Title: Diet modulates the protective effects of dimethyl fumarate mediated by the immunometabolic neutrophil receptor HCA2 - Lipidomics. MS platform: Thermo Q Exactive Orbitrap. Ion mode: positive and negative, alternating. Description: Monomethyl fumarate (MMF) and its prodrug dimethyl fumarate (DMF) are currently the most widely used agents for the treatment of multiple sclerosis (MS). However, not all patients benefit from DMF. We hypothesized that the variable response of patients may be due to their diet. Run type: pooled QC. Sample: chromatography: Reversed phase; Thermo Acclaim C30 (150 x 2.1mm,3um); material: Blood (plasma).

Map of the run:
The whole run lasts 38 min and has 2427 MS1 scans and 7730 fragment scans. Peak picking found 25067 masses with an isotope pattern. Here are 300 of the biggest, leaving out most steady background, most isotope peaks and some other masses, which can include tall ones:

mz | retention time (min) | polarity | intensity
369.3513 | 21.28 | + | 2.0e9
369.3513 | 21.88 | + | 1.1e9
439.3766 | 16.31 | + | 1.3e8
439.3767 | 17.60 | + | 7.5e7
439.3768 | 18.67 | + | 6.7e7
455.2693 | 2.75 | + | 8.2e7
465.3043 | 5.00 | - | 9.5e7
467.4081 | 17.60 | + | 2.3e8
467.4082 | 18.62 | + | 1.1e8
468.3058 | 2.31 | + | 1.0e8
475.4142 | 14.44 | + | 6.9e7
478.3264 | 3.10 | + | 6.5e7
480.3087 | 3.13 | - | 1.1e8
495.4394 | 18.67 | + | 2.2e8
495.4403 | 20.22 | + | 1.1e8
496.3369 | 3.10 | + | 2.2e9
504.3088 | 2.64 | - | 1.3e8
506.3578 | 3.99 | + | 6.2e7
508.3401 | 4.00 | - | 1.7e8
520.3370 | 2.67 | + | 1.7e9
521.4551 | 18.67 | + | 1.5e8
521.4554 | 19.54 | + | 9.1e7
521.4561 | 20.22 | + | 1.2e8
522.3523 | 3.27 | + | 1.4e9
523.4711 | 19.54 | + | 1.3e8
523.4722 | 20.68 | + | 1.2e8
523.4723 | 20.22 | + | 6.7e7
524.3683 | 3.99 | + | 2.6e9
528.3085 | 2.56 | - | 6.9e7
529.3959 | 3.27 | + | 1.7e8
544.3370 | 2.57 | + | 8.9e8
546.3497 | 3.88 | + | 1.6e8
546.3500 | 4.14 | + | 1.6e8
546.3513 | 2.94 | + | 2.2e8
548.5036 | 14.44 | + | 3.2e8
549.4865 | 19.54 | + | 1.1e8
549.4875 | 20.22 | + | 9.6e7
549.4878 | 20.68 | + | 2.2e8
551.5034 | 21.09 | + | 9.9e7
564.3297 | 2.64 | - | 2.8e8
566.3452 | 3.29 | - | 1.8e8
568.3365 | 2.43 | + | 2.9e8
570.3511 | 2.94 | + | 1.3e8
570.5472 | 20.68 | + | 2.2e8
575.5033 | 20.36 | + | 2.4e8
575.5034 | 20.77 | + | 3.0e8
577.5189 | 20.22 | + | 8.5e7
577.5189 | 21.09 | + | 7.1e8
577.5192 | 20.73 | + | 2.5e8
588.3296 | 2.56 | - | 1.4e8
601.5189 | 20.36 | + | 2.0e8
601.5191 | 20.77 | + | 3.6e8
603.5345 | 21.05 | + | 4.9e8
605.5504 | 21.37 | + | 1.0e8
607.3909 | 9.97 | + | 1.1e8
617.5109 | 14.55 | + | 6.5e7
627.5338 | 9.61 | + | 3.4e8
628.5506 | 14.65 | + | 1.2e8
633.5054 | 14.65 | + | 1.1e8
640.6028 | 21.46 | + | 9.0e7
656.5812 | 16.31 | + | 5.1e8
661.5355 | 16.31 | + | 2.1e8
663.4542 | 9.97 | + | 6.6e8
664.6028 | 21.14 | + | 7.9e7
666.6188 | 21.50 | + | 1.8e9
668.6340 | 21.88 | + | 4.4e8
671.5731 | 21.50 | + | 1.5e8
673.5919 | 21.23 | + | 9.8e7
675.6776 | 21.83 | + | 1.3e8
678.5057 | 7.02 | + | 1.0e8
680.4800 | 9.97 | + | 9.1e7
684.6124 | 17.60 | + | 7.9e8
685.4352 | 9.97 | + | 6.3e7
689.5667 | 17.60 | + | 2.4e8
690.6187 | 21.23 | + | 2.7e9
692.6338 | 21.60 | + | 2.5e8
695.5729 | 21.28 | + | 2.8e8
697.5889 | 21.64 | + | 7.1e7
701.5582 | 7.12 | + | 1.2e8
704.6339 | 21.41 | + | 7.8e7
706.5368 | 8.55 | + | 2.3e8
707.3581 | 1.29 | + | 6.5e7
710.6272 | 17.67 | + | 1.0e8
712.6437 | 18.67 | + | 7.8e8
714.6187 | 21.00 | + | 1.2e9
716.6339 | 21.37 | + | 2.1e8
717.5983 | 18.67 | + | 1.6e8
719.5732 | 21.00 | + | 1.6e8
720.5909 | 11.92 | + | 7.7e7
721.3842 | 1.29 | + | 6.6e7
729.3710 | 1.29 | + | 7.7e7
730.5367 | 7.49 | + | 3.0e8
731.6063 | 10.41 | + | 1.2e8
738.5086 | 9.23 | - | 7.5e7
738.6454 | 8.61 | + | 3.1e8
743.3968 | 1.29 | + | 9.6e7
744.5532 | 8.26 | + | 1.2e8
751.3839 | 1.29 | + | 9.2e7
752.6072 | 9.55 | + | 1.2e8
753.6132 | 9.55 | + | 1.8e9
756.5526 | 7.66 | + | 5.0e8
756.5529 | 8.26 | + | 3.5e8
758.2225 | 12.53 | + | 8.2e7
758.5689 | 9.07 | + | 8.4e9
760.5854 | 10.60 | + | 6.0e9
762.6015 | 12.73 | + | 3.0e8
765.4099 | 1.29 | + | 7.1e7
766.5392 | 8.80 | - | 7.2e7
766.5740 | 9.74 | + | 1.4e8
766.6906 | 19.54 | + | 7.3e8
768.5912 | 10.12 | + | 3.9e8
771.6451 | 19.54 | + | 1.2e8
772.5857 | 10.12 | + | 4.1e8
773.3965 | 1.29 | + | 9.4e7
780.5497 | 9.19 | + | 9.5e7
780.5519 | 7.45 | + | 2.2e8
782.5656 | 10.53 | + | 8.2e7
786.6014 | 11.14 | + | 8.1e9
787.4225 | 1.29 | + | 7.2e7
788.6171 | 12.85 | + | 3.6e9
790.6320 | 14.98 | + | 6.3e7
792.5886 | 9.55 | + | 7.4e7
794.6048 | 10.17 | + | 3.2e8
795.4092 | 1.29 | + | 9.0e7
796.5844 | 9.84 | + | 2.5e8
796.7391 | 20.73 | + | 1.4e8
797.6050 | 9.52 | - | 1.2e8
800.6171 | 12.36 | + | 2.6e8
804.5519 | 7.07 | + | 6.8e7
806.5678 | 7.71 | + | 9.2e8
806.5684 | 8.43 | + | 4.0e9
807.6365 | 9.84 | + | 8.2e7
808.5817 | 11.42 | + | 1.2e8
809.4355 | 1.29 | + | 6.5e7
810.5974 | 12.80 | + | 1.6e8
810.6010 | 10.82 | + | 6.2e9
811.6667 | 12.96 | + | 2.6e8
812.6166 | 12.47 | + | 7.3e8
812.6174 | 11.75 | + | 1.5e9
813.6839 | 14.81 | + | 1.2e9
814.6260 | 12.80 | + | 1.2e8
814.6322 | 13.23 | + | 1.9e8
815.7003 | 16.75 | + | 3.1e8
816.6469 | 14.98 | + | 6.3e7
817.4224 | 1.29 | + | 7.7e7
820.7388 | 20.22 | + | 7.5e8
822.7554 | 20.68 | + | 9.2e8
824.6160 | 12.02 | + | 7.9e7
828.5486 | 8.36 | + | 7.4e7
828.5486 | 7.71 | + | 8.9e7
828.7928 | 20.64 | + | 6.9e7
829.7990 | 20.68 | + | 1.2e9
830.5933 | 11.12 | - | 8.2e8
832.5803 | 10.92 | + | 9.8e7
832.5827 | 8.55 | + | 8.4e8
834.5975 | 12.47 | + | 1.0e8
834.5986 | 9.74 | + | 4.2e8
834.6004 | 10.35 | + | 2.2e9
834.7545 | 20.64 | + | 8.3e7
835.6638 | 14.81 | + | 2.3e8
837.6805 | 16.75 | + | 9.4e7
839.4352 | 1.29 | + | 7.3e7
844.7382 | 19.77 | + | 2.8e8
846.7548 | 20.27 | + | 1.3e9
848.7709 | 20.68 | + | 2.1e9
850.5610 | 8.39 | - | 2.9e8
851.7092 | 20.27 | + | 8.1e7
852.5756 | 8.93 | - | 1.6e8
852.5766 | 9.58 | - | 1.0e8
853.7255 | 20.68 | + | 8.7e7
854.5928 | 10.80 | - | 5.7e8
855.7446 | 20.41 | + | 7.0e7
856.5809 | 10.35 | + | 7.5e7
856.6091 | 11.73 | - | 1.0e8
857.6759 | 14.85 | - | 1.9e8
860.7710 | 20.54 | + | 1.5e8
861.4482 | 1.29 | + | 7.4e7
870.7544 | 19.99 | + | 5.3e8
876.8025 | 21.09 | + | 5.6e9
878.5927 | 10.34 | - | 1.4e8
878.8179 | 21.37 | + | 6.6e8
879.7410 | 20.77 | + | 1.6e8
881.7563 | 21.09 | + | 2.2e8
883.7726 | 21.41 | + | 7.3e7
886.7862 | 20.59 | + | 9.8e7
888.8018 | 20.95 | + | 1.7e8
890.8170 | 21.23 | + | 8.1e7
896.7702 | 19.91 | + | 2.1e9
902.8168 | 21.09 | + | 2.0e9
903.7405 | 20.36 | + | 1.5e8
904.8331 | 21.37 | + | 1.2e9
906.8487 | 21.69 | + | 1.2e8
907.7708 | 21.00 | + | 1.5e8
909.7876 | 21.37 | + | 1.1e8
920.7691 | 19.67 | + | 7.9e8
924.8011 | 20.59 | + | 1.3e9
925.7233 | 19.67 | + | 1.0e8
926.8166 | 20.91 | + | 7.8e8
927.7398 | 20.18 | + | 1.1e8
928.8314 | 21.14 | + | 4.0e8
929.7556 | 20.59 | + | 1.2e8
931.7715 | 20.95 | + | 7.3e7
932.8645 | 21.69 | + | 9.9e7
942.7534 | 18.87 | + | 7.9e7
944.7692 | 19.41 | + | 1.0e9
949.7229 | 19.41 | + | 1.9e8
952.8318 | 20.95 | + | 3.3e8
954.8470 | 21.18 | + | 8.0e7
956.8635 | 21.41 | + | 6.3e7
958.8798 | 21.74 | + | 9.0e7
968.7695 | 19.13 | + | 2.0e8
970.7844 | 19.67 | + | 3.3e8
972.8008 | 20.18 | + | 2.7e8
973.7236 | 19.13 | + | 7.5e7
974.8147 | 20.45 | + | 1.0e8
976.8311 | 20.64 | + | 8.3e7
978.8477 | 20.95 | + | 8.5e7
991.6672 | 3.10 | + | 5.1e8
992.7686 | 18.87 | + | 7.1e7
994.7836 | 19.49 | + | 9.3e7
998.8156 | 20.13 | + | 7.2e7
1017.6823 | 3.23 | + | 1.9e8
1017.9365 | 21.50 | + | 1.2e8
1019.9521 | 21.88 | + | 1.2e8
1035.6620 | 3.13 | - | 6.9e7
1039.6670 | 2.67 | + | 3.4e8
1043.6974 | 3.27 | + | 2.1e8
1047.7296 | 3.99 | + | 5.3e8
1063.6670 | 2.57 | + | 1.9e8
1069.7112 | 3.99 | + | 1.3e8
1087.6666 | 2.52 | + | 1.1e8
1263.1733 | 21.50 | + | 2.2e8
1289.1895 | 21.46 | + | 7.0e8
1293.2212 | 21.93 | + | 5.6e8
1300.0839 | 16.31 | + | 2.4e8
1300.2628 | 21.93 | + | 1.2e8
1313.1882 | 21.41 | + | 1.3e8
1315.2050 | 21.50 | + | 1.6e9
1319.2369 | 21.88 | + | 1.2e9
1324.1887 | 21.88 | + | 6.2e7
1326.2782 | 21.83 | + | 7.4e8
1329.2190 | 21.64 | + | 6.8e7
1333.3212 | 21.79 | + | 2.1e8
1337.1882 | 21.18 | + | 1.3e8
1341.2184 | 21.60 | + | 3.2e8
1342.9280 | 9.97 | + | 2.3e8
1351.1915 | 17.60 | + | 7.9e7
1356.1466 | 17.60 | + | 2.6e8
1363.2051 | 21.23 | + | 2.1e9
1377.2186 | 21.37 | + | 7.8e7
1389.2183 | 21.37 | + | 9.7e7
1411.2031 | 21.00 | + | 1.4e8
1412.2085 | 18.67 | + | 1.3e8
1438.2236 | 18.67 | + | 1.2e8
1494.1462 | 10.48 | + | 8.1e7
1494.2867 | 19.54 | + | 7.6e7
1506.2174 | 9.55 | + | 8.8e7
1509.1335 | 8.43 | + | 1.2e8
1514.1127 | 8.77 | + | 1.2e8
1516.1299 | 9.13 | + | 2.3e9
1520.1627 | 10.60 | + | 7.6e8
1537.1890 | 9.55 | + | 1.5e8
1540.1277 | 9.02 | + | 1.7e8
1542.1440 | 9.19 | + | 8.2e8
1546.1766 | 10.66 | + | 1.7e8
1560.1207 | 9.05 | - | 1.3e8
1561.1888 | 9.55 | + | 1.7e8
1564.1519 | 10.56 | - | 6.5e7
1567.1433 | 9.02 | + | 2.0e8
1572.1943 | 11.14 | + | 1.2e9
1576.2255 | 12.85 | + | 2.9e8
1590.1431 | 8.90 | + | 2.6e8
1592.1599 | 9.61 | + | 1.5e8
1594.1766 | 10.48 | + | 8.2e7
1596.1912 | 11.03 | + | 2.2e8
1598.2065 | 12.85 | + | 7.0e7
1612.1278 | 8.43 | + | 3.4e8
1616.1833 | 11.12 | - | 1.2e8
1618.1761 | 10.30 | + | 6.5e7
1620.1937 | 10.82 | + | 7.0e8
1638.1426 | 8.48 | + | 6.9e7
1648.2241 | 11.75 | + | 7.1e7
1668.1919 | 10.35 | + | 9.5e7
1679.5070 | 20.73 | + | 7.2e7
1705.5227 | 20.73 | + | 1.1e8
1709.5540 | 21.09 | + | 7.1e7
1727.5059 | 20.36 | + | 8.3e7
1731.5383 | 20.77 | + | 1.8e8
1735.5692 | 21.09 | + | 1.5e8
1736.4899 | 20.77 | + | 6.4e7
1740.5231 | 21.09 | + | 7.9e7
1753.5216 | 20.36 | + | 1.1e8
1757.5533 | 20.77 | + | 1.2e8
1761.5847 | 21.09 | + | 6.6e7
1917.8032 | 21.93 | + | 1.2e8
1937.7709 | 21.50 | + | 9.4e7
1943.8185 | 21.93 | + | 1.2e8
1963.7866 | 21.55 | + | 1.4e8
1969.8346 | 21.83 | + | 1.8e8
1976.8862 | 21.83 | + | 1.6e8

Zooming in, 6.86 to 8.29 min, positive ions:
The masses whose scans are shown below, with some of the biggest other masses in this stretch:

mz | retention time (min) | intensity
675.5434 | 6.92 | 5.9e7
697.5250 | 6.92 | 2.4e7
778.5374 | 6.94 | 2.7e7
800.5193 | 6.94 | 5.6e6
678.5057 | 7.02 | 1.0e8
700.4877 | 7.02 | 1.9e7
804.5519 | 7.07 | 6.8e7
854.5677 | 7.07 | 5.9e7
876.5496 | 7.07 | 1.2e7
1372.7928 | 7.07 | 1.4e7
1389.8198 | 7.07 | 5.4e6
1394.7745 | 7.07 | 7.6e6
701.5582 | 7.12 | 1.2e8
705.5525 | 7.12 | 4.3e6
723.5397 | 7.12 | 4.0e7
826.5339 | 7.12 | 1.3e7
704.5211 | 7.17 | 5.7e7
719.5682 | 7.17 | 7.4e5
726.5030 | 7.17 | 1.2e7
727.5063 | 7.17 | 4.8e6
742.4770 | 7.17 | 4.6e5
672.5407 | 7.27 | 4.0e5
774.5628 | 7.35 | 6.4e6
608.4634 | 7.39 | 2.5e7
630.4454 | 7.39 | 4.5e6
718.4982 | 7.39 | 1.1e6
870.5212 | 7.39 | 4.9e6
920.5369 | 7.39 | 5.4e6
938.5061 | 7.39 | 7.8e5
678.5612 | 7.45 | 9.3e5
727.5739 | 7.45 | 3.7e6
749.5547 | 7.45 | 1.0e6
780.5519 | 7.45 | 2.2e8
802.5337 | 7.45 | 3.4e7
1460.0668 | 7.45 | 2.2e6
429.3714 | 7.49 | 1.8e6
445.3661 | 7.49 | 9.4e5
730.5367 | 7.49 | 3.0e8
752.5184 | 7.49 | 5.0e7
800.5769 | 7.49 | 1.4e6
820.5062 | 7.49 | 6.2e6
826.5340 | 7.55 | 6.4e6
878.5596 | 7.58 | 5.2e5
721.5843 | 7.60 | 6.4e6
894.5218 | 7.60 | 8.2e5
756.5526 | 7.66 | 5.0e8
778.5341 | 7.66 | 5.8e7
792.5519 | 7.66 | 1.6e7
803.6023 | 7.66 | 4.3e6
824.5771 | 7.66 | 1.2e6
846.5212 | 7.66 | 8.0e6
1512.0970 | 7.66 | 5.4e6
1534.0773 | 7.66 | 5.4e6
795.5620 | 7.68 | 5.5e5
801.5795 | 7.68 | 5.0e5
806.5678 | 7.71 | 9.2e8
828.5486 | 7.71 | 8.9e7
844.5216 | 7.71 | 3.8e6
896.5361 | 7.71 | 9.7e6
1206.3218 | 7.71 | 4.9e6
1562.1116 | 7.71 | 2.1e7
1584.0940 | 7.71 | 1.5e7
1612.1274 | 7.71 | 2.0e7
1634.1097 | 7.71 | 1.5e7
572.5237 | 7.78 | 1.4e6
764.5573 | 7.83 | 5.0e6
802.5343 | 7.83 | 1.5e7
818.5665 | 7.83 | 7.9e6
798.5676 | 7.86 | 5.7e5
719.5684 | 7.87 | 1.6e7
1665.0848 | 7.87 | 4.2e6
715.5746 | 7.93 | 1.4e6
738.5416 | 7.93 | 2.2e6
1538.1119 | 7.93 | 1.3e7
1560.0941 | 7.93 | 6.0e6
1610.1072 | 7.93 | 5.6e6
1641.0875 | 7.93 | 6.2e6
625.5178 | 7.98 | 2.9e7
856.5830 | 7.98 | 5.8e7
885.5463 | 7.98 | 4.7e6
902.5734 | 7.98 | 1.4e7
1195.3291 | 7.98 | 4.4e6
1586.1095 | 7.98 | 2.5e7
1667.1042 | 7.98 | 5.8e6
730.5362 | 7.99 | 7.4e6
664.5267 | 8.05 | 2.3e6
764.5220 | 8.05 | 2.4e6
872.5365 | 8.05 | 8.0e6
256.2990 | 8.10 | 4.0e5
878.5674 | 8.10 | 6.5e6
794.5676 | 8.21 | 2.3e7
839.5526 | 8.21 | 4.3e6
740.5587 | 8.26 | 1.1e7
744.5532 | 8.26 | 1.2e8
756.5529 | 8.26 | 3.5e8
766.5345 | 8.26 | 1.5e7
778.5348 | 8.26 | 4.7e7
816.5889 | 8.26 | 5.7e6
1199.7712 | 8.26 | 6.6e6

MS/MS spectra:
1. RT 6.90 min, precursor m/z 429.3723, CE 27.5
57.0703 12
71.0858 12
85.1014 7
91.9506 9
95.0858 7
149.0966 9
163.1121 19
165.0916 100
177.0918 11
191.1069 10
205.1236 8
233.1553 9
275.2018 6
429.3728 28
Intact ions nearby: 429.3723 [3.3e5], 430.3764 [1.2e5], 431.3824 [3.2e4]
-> The ion is C29H49O2+. Likely class: Prenol lipids.
Peak assignments: 57.0703 C4H9+; 71.0858 C5H11+; 85.1014 C6H13+; 95.0858 C7H11+; 149.0966 C10H13O+; 163.1121 C11H15O+; 165.0916 C10H13O2+; 177.0918 C11H13O2+; 191.1069 C12H15O2+; 205.1236 C13H17O2+; 233.1553 C15H21O2+ (loss of C14H28); 275.2018 C18H27O2+ (loss of C11H22); 429.3728 C29H49O2+ (precursor)
Chance of each structure: Cc1c(C)c2c(c(C)c1O)C=CC(C)(CCCC(C)CCCC(C)CCCC(C)C)O2 as [M+H]+ (0.12); Tocopherylquinone, CC1=C(C)C(=O)C(CCC(C)(O)CCCC(C)CCCC(C)CCCC(C)C)=C(C)C1=O as [M+H-H2O]+ (0.09); Cc1c(C)c2c(c(C)c1O)CCC(C)(CCCC(C)CCCC(C)CCCC(C)(C)O)O2 as [M+H-H2O]+ (0.04); 13-hydroxy-alpha-tocopherol, Cc1c(C)c2c(c(C)c1O)CCC(C)(CCCC(C)CCCC(C)CCCC(C)CO)O2 as [M+H-H2O]+ (0.03); not listed (0.72)

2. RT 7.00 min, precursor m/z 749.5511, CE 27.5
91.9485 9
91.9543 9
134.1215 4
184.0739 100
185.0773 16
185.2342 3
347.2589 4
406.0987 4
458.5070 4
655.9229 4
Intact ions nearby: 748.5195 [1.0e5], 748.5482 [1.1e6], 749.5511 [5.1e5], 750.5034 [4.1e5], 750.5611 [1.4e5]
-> Tentatively the lipid PC 32:1;O (C40H78NO9P, [M+H]+). The selected precursor is its M+1 isotope peak.

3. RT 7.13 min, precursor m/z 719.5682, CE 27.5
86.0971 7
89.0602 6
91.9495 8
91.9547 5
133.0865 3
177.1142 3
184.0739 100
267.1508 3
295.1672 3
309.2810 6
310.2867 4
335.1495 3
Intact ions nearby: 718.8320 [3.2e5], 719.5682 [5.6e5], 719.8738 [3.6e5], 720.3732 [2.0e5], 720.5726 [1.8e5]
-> Ion formula probably C39H80N2O7P+.
Peak assignments: 86.0971 C5H12N+; 184.0739 C5H15NO4P+; 309.2810 C20H37O2+

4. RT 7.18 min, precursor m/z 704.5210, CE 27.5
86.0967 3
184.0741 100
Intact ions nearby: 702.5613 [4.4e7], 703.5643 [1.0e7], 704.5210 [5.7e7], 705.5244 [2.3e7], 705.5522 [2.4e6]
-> Lipid PC 30:1 (C38H74NO8P, [M+H]+); chains and positions are not fixed.
Peak assignments: 184.0741 C5H15NO4P+

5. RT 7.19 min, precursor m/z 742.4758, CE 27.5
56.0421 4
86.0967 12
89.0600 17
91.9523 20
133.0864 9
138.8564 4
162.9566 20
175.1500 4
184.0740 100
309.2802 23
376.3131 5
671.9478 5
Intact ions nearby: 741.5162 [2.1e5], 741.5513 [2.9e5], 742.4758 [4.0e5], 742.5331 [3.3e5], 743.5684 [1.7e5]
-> Comes out with scan 4, and together they fit one molecule, C38H74NO8P, as [M+H]+ there and [M+K]+ here. Likely the lipid PC 30:1 (C38H74NO8P, [M+K]+). Another ion of the same compound would help confirm this.
Peak assignments: 86.0967 C5H12N+; 162.9566 C2H5KO4P+; 175.1500 C13H19+; 309.2802 C20H37O2+

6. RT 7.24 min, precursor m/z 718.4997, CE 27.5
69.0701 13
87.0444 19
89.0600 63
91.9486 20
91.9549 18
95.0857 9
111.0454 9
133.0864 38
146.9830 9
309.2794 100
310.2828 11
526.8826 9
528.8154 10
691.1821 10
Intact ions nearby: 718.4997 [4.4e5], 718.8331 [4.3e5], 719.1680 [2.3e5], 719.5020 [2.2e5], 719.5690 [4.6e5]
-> Small ions: 111.0454 C6H7O2+, 95.0857 C7H11+, 89.0600 C4H9O2+, 87.0444 C4H7O2+, 69.0701 C5H9+. Often a marker: 89.0600 (polyethylene glycol unit); isomers are possible. The spectrum may be mixed.

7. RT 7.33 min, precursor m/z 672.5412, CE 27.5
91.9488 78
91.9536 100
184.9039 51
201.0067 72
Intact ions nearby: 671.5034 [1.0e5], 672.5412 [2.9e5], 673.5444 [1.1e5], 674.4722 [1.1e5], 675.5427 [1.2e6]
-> Reads as inorganic or metal-containing ion.

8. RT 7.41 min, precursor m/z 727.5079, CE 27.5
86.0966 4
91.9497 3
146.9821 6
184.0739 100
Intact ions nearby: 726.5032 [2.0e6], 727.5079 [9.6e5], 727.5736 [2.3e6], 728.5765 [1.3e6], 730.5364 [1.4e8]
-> The ion is C38H74NNaO8P+. Likely class: Glycerophospholipids. The selected precursor is its M+1 isotope peak. The spectrum may be mixed.

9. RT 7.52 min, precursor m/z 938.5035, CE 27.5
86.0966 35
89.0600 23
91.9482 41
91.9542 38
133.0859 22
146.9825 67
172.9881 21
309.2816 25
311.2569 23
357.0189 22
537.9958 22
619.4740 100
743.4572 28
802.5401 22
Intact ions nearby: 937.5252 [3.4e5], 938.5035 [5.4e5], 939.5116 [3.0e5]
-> Small ions: 89.0600 C4H9O2+, 86.0966 C5H12N+. Often a marker: 89.0600 (polyethylene glycol unit), 86.0966 (leucine or isoleucine immonium); isomers are possible.

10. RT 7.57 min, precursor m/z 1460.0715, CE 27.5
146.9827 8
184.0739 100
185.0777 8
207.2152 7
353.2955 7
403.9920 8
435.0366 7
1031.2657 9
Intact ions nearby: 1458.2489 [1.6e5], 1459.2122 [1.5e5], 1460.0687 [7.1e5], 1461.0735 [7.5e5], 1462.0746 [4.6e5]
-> Likely the lipid PC 32:2 (C40H76NO8P, [2M+H]+). Another ion of the same compound would help confirm this.
Peak assignments: 184.0739 C5H15NO4P+

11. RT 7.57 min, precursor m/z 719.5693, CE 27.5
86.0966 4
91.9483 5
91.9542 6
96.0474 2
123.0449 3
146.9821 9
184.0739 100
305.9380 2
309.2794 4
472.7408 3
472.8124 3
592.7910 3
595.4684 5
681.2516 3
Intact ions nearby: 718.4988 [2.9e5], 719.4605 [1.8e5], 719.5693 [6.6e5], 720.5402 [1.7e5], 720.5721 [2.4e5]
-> Ion formula probably C39H80N2O7P+.
Peak assignments: 184.0739 C5H15NO4P+; 309.2794 C20H37O2+; 595.4684 C32H68O7P+ (loss of C7H12N2)

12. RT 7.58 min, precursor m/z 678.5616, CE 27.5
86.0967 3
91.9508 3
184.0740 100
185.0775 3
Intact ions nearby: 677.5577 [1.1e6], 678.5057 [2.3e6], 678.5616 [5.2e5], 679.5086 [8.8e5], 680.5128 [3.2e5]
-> Likely the lipid SM 32:0;O2 (C37H77N2O6P, [M+H]+). The selected precursor is its M+1 isotope peak. The spectrum may be mixed.

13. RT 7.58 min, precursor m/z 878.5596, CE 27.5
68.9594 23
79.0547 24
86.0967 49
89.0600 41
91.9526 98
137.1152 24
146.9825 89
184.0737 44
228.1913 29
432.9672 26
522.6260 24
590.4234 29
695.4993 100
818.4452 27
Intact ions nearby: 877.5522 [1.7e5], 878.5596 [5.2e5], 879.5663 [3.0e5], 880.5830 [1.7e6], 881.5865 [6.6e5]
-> C50H82NNaO8P+; most likely C50H82NO8P as [M+Na]+. No structure assigned. Likely class: Glycerophospholipids. A better scan would help confirm this.
Peak assignments: 79.0547 C6H7+; 86.0967 C5H12N+; 146.9825 C2H5NaO4P+

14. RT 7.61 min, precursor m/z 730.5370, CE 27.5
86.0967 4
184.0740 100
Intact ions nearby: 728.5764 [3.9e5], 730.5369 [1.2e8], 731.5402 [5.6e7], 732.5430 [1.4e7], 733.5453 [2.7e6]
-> Elutes with scan 10, and the two masses fit one molecule, C40H76NO8P, as [2M+H]+ there and [M+H]+ here. phosphatidylcholine; PC 32:2; C40H76NO8P; [M+H]+.
Peak assignments: 184.0740 C5H15NO4P+

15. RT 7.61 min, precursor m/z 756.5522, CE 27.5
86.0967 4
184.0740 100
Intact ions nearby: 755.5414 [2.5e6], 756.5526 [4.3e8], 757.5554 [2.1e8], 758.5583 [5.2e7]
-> C42H79NO8P+; most likely C42H78NO8P as [M+H]+. No structure assigned. Likely class: Glycerophospholipids.
Peak assignments: 184.0740 C5H15NO4P+

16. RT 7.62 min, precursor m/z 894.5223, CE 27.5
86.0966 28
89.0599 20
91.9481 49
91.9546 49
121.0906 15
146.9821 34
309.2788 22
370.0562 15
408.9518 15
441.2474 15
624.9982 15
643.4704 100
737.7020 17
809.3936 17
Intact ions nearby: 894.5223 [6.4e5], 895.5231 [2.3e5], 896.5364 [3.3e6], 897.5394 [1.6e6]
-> Small ions: 89.0599 C4H9O2+, 86.0966 C5H12N+. Often a marker: 89.0599 (polyethylene glycol unit), 86.0966 (leucine or isoleucine immonium); isomers are possible.

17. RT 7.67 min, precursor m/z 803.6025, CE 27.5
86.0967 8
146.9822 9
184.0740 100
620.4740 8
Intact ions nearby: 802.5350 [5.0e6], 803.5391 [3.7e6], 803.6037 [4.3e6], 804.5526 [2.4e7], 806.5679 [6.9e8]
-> Tentatively the lipid SM 42:7;O2 (C47H83N2O6P, [M+H]+).
Peak assignments: 86.0967 C5H12N+; 184.0740 C5H15NO4P+

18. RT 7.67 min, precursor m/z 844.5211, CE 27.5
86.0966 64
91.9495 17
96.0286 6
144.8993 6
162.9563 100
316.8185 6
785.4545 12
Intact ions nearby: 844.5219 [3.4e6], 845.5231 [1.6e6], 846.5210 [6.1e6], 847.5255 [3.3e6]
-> Losses from the precursor: C3H9N to 785.4545. Small ions: 86.0966 C5H12N+. Often a marker: 86.0966 (leucine or isoleucine immonium); isomers are possible.

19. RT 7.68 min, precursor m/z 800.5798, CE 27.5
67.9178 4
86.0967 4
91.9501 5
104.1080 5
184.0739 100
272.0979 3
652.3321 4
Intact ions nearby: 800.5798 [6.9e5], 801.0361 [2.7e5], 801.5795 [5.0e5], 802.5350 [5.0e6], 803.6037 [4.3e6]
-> Tentatively the lipid PC 36:3;O (C44H82NO9P, [M+H]+).
Peak assignments: 104.1080 C5H14NO+; 184.0739 C5H15NO4P+

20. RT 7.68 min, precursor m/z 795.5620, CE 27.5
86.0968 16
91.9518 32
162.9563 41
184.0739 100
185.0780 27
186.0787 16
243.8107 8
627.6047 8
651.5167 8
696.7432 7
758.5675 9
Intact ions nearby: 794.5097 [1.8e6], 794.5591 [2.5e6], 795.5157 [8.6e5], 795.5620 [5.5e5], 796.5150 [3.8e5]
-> Ion formula probably C42H81N2NaO8P+. Another ion of the same compound would help confirm this. The spectrum may be mixed.
Peak assignments: 86.0968 C5H12N+; 758.5675 C42H81NO8P+ (loss of NNa)

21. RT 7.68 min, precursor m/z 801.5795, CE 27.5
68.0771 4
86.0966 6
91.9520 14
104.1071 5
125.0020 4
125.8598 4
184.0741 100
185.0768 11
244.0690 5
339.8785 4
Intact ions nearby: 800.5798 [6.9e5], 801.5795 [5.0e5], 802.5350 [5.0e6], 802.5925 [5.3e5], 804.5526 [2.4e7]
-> Tentatively the lipid PC 36:3;O (C44H82NO9P, [M+H]+). The selected precursor is its M+1 isotope peak.

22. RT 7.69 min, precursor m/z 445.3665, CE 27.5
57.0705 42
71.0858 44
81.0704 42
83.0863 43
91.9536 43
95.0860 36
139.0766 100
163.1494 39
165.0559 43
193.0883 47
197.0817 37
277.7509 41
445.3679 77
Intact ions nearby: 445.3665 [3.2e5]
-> Ion formula probably C29H49O3+. A better scan would help confirm this.
Peak assignments: 57.0705 C4H9+; 71.0858 C5H11+; 81.0704 C6H9+; 83.0863 C6H11+; 95.0860 C7H11+; 139.0766 C8H11O2+; 163.1494 C12H19+; 165.0559 C9H9O3+; 445.3679 C29H49O3+ (precursor)
Chance of each structure for C29H48O3 [M+H]+: CC(=O)OC1CC2(C)C(CCC3C2CCC2(C)C(C(C)CCCC(C)C)CCC32)CC1=O (0.18); CC(=O)OC1CC2CCC3C(CCC4(C)C(C(C)CCCC(C)C)CCC34)C2(C)CC1=O (0.07); CC(=O)OC1CCC2(C)C(C1)C(=O)CC1C2CCC2(C)C(C(C)CCCC(C)C)CCC12 (0.05); not listed (0.70)

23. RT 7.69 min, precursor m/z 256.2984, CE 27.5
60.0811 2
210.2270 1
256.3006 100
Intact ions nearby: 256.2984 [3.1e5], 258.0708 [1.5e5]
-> Ion formula probably C17H38N+. Likely class: Organonitrogen compounds. A better scan would help confirm this.
Peak assignments: 60.0811 C3H10N+ (loss of C14H28); 256.3006 C17H38N+ (precursor)

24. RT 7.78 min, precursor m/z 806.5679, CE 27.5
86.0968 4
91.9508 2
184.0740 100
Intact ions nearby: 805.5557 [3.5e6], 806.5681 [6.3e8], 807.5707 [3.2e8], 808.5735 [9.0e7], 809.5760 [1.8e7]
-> Lipid PC 38:6 (C46H80NO8P, [M+H]+); chains and positions are not fixed.
Peak assignments: 86.0968 C5H12N+; 184.0740 C5H15NO4P+

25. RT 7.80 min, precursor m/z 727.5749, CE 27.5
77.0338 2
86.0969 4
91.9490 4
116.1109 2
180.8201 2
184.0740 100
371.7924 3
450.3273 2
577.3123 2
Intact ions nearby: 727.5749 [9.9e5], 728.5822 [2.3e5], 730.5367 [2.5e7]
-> Level 3: SM 36:3;O2 | C41H79N2O6P | [M+H]+.
Peak assignments: 184.0740 C5H15NO4P+

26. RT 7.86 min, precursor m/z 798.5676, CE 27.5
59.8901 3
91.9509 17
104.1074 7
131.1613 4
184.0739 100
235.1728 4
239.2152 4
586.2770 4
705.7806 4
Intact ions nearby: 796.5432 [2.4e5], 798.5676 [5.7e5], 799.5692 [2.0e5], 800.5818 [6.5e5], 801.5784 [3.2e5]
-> Likely the lipid PC 36:4;O (C44H80NO9P, [M+H]+). A better scan would help confirm this.
Peak assignments: 104.1074 C5H14NO+; 184.0739 C5H15NO4P+

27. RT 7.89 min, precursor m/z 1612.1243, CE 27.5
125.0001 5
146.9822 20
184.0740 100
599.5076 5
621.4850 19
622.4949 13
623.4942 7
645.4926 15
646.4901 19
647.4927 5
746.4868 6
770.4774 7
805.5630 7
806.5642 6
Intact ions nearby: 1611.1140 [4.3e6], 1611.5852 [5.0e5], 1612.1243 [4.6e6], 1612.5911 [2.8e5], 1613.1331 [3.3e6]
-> Appears at about the same time as scan 24, and together they fit one molecule, C46H80NO8P, as [M+H]+ there and [2M+H]+ here. Likely the lipid PC 38:6 (C46H80NO8P, [2M+H]+). Another ion of the same compound would help confirm this.
Peak assignments: 125.0001 C2H6O4P+; 184.0740 C5H15NO4P+

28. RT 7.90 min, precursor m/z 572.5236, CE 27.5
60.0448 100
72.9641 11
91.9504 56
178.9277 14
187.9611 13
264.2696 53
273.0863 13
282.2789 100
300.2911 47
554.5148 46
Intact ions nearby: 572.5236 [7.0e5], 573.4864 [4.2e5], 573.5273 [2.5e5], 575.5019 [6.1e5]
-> C34H70NO5+; most likely C34H69NO5 as [M+H]+. No structure assigned. Likely class: Sphingolipids.
Peak assignments: 60.0448 C2H6NO+; 264.2696 C18H34N+; 282.2789 C18H36NO+; 300.2911 C18H38NO2+; 554.5148 C34H68NO4+ (loss of H2O)

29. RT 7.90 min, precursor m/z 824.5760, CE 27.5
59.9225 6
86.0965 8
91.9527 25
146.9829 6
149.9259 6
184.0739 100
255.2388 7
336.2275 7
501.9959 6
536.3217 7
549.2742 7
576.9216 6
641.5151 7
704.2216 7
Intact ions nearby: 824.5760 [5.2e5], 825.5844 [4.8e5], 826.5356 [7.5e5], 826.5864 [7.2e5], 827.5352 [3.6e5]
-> Likely the lipid PC 38:5;O (C46H82NO9P, [M+H]+). A better scan would help confirm this.
Peak assignments: 86.0965 C5H12N+; 184.0739 C5H15NO4P+

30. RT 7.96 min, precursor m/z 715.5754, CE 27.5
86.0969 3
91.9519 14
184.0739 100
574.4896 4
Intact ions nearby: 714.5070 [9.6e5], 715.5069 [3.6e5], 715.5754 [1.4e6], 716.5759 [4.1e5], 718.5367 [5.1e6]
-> Fragments are those of a sphingomyelin. Mass fits SM 35:2;O2, C40H79N2O6P, as [M+H]+.
Peak assignments: 184.0739 C5H15NO4P+

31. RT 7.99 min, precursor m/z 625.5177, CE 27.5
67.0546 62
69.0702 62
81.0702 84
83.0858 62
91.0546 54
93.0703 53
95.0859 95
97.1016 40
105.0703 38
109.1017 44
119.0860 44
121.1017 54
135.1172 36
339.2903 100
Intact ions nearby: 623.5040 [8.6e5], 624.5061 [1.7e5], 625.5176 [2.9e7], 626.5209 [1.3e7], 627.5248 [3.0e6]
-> The ion is C41H69O4+. Likely class: Glycerolipids.
Peak assignments: 67.0546 C5H7+; 69.0702 C5H9+; 81.0702 C6H9+; 83.0858 C6H11+; 91.0546 C7H7+; 93.0703 C7H9+; 95.0859 C7H11+; 97.1016 C7H13+; 105.0703 C8H9+; 109.1017 C8H13+; 119.0860 C9H11+; 121.1017 C9H13+; 135.1172 C10H15+; 339.2903 C21H39O3+

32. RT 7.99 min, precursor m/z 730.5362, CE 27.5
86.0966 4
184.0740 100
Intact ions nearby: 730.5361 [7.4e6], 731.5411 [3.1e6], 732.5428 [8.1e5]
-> The ion is C40H77NO8P+. Likely class: Glycerophospholipids.
Peak assignments: 184.0740 C5H15NO4P+

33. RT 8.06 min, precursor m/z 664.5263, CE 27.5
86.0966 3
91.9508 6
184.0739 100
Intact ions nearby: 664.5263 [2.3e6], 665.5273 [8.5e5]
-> Lipid PC O-28:0 (C36H74NO7P, [M+H]+); chains and positions are not fixed.
Peak assignments: 184.0739 C5H15NO4P+

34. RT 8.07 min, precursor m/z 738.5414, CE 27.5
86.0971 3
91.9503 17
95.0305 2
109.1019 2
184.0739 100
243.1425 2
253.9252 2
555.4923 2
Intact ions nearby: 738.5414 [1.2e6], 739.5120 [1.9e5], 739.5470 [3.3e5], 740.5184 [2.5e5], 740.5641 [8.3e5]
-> Lipid: PC O-34:5 (C42H76NO7P, [M+H]+). Only the total of carbons and double bonds is known.
Peak assignments: 184.0739 C5H15NO4P+

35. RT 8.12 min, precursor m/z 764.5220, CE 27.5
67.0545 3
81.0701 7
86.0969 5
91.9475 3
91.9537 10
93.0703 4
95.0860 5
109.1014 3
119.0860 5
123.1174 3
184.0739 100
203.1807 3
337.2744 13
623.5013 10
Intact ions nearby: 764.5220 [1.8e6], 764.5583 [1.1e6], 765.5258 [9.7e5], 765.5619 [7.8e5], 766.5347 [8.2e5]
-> The ion is C43H75NO8P+. Likely class: Glycerophospholipids.
Peak assignments: 81.0701 C6H9+; 86.0969 C5H12N+; 93.0703 C7H9+; 95.0860 C7H11+; 119.0860 C9H11+; 184.0739 C5H15NO4P+; 337.2744 C21H37O3+

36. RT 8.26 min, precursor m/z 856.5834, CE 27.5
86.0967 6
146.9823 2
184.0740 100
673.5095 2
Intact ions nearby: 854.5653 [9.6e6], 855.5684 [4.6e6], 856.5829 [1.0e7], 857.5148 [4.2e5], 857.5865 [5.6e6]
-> Lipid PC 42:9 (C50H82NO8P, [M+H]+); chains and positions are not fixed.
Peak assignments: 86.0967 C5H12N+; 184.0740 C5H15NO4P+

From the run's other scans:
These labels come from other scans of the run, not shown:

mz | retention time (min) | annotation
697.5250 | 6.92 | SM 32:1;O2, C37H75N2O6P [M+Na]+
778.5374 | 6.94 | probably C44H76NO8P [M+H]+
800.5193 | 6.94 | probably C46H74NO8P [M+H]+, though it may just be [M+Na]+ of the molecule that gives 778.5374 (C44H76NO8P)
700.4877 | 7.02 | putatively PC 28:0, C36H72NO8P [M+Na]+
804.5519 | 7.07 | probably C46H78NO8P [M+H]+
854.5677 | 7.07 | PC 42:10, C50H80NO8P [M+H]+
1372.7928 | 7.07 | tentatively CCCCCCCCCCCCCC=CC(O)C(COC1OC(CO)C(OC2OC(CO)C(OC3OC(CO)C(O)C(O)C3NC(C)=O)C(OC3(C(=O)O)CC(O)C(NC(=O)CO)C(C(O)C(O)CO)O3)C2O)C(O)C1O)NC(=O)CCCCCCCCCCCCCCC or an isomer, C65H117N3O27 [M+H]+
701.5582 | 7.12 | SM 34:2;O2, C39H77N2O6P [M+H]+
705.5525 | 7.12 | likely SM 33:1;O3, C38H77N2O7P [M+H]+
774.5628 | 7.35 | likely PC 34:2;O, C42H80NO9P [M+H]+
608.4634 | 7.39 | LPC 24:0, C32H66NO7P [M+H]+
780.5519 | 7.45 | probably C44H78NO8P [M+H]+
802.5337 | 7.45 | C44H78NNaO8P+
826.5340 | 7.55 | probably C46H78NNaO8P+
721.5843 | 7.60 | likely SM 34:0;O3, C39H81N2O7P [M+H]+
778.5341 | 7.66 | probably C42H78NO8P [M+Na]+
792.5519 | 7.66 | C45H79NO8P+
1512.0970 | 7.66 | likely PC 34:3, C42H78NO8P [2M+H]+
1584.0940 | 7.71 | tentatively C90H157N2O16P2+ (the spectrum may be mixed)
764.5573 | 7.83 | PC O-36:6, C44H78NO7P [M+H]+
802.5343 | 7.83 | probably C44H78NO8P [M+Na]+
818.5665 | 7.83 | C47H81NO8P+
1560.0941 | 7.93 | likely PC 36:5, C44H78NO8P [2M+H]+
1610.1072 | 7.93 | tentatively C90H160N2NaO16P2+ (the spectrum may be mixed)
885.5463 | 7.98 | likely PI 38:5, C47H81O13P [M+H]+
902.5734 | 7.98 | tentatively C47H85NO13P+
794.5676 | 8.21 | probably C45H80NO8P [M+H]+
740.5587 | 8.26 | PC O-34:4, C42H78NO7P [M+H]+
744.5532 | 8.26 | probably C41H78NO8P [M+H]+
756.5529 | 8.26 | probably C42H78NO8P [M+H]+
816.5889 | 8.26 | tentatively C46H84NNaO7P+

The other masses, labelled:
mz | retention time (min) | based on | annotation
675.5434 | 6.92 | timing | probably [M+H]+ of the molecule that gives 697.5250 (SM 32:1;O2)
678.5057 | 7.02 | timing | probably [M+H]+ of the molecule that gives 700.4877 (putatively PC 28:0)
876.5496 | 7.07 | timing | probably [M+Na]+ of the molecule that gives 854.5677 (PC 42:10)
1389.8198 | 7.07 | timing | probably [M+NH4]+ of the molecule that gives 1372.7928 (C65H117N3O27)
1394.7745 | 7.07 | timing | probably [M+Na]+ of the molecule that gives 1372.7928 (C65H117N3O27)
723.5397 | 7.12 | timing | probably [M+Na]+ of the molecule that gives 701.5582 (SM 34:2;O2)
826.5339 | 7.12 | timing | probably [M+Na]+ of the molecule that gives 804.5519 (C46H78NO8P)
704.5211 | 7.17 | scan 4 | PC 30:1, C38H74NO8P [M+H]+
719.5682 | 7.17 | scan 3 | tentatively C39H80N2O7P+
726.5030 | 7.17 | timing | probably [M+Na]+ of the molecule that gives 704.5211 (PC 30:1)
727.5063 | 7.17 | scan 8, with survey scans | probably an isotope peak of 726.5030
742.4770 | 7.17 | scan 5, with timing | probably [M+K]+ of the molecule that gives 704.5211 (PC 30:1)
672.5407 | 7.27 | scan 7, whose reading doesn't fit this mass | no label
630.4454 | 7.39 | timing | probably [M+Na]+ of the molecule that gives 608.4634 (LPC 24:0)
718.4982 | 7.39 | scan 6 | no label
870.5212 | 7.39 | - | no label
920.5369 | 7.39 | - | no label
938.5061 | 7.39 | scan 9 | no label
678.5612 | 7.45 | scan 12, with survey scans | probably an isotope peak of 677.5579
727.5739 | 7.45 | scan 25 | SM 36:3;O2, C41H79N2O6P [M+H]+
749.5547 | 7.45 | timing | probably [M+Na]+ of the molecule that gives 727.5739 (SM 36:3;O2)
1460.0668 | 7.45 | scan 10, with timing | probably [2M+H]+ of the molecule that gives 730.5367 (PC 32:2)
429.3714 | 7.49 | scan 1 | C29H49O2+
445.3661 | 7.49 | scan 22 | tentatively C29H49O3+
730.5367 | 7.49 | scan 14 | PC 32:2, C40H76NO8P [M+H]+
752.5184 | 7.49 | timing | probably [M+Na]+ of the molecule that gives 730.5367 (PC 32:2)
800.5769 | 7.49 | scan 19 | tentatively PC 36:3;O, C44H82NO9P [M+H]+
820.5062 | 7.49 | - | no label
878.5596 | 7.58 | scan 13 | probably C50H82NO8P [M+Na]+
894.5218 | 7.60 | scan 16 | no label
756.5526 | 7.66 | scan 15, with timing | probably [M+H]+ of the molecule that gives 1512.0970 (likely PC 34:3)
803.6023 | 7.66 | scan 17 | tentatively SM 42:7;O2, C47H83N2O6P [M+H]+
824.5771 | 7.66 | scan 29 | likely PC 38:5;O, C46H82NO9P [M+H]+
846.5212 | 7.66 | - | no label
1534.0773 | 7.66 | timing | probably [2M+Na]+ of the molecule that gives 1512.0970 (likely PC 34:3)
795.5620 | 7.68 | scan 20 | tentatively C42H81N2NaO8P+ (the spectrum may be mixed)
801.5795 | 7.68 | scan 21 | perhaps an isotope peak of C44H83NO9P+
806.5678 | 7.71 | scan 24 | PC 38:6, C46H80NO8P [M+H]+
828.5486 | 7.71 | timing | probably [M+Na]+ of the molecule that gives 806.5678 (PC 38:6)
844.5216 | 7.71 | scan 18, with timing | probably [M+K]+ of the molecule that gives 806.5678 (PC 38:6)
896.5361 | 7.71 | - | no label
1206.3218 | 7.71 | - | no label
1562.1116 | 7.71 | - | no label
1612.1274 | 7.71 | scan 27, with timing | probably [2M+H]+ of the molecule that gives 806.5678 (PC 38:6)
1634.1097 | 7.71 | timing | probably [2M+Na]+ of the molecule that gives 806.5678 (PC 38:6)
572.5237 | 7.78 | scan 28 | probably C34H69NO5 [M+H]+
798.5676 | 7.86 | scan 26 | likely PC 36:4;O, C44H80NO9P [M+H]+
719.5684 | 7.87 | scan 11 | tentatively C39H80N2O7P+
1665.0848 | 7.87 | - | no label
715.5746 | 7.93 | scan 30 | SM 35:2;O2, C40H79N2O6P [M+H]+
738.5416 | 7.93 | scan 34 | PC O-34:5, C42H76NO7P [M+H]+
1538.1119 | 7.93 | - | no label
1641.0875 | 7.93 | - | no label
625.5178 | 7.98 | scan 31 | C41H69O4+
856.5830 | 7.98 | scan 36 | PC 42:9, C50H82NO8P [M+H]+
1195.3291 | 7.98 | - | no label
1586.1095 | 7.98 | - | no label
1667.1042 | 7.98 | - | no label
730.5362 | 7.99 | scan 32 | C40H77NO8P+
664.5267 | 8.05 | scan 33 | PC O-28:0, C36H74NO7P [M+H]+
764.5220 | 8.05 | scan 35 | C43H75NO8P+
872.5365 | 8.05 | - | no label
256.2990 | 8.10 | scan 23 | tentatively C17H38N+
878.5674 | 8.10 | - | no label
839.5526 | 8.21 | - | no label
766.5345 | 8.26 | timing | probably [M+Na]+ of the molecule that gives 744.5532 (C41H78NO8P)
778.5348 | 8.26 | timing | probably [M+Na]+ of the molecule that gives 756.5529 (C42H78NO8P)
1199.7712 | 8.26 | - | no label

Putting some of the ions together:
- At 6.92 min, 2 masses probably come from one molecule, SM 32:1;O2 (C37H75N2O6P): 697.5250 [M+Na]+ and 675.5434 [M+H]+.
- At 7.02 min, 2 masses probably come from one molecule, putatively PC 28:0 (C36H72NO8P): 700.4877 [M+Na]+ and 678.5057 [M+H]+.
- At 7.07 min, 2 masses probably come from one molecule, PC 42:10 (C50H80NO8P): 854.5677 [M+H]+ and 876.5496 [M+Na]+.
- At 7.07 min, 3 masses probably come from one molecule, tentatively CCCCCCCCCCCCCC=CC(O)C(COC1OC(CO)C(OC2OC(CO)C(OC3OC(CO)C(O)C(O)C3NC(C)=O)C(OC3(C(=O)O)CC(O)C(NC(=O)CO)C(C(O)C(O)CO)O3)C2O)C(O)C1O)NC(=O)CCCCCCCCCCCCCCC or an isomer (C65H117N3O27): 1372.7928 [M+H]+, 1394.7745 [M+Na]+ and 1389.8198 [M+NH4]+.
- At 7.07 min, 2 masses probably come from one molecule, C46H78NO8P: 804.5519 [M+H]+ and 826.5339 [M+Na]+.
- At 7.12 min, 2 masses probably come from one molecule, SM 34:2;O2 (C39H77N2O6P): 701.5582 [M+H]+ and 723.5397 [M+Na]+.
- At 7.17 min, 3 masses probably come from one molecule, PC 30:1 (C38H74NO8P): 704.5211 [M+H]+, 726.5030 [M+Na]+ and 742.4770 [M+K]+.
- At 7.39 min, 2 masses probably come from one molecule, LPC 24:0 (C32H66NO7P): 608.4634 [M+H]+ and 630.4454 [M+Na]+.
- At 7.45 min, 2 masses probably come from one molecule, SM 36:3;O2 (C41H79N2O6P): 727.5739 [M+H]+ and 749.5547 [M+Na]+.
- At 7.49 min, 3 masses probably come from one molecule, PC 32:2 (C40H76NO8P): 730.5367 [M+H]+, 752.5184 [M+Na]+ and 1460.0668 [2M+H]+.
- At 7.66 min, 3 masses probably come from one molecule, likely PC 34:3 (C42H78NO8P): 1512.0970 [2M+H]+, 756.5526 [M+H]+ and 1534.0773 [2M+Na]+.
- At 7.71 min, 5 masses probably come from one molecule, PC 38:6 (C46H80NO8P): 806.5678 [M+H]+, 828.5486 [M+Na]+, 844.5216 [M+K]+, 1612.1274 [2M+H]+ and 1634.1097 [2M+Na]+.
- At 8.26 min, 2 masses probably come from one molecule, C42H78NO8P: 756.5529 [M+H]+ and 778.5348 [M+Na]+.
- At 8.26 min, 2 masses probably come from one molecule, C41H78NO8P: 744.5532 [M+H]+ and 766.5345 [M+Na]+.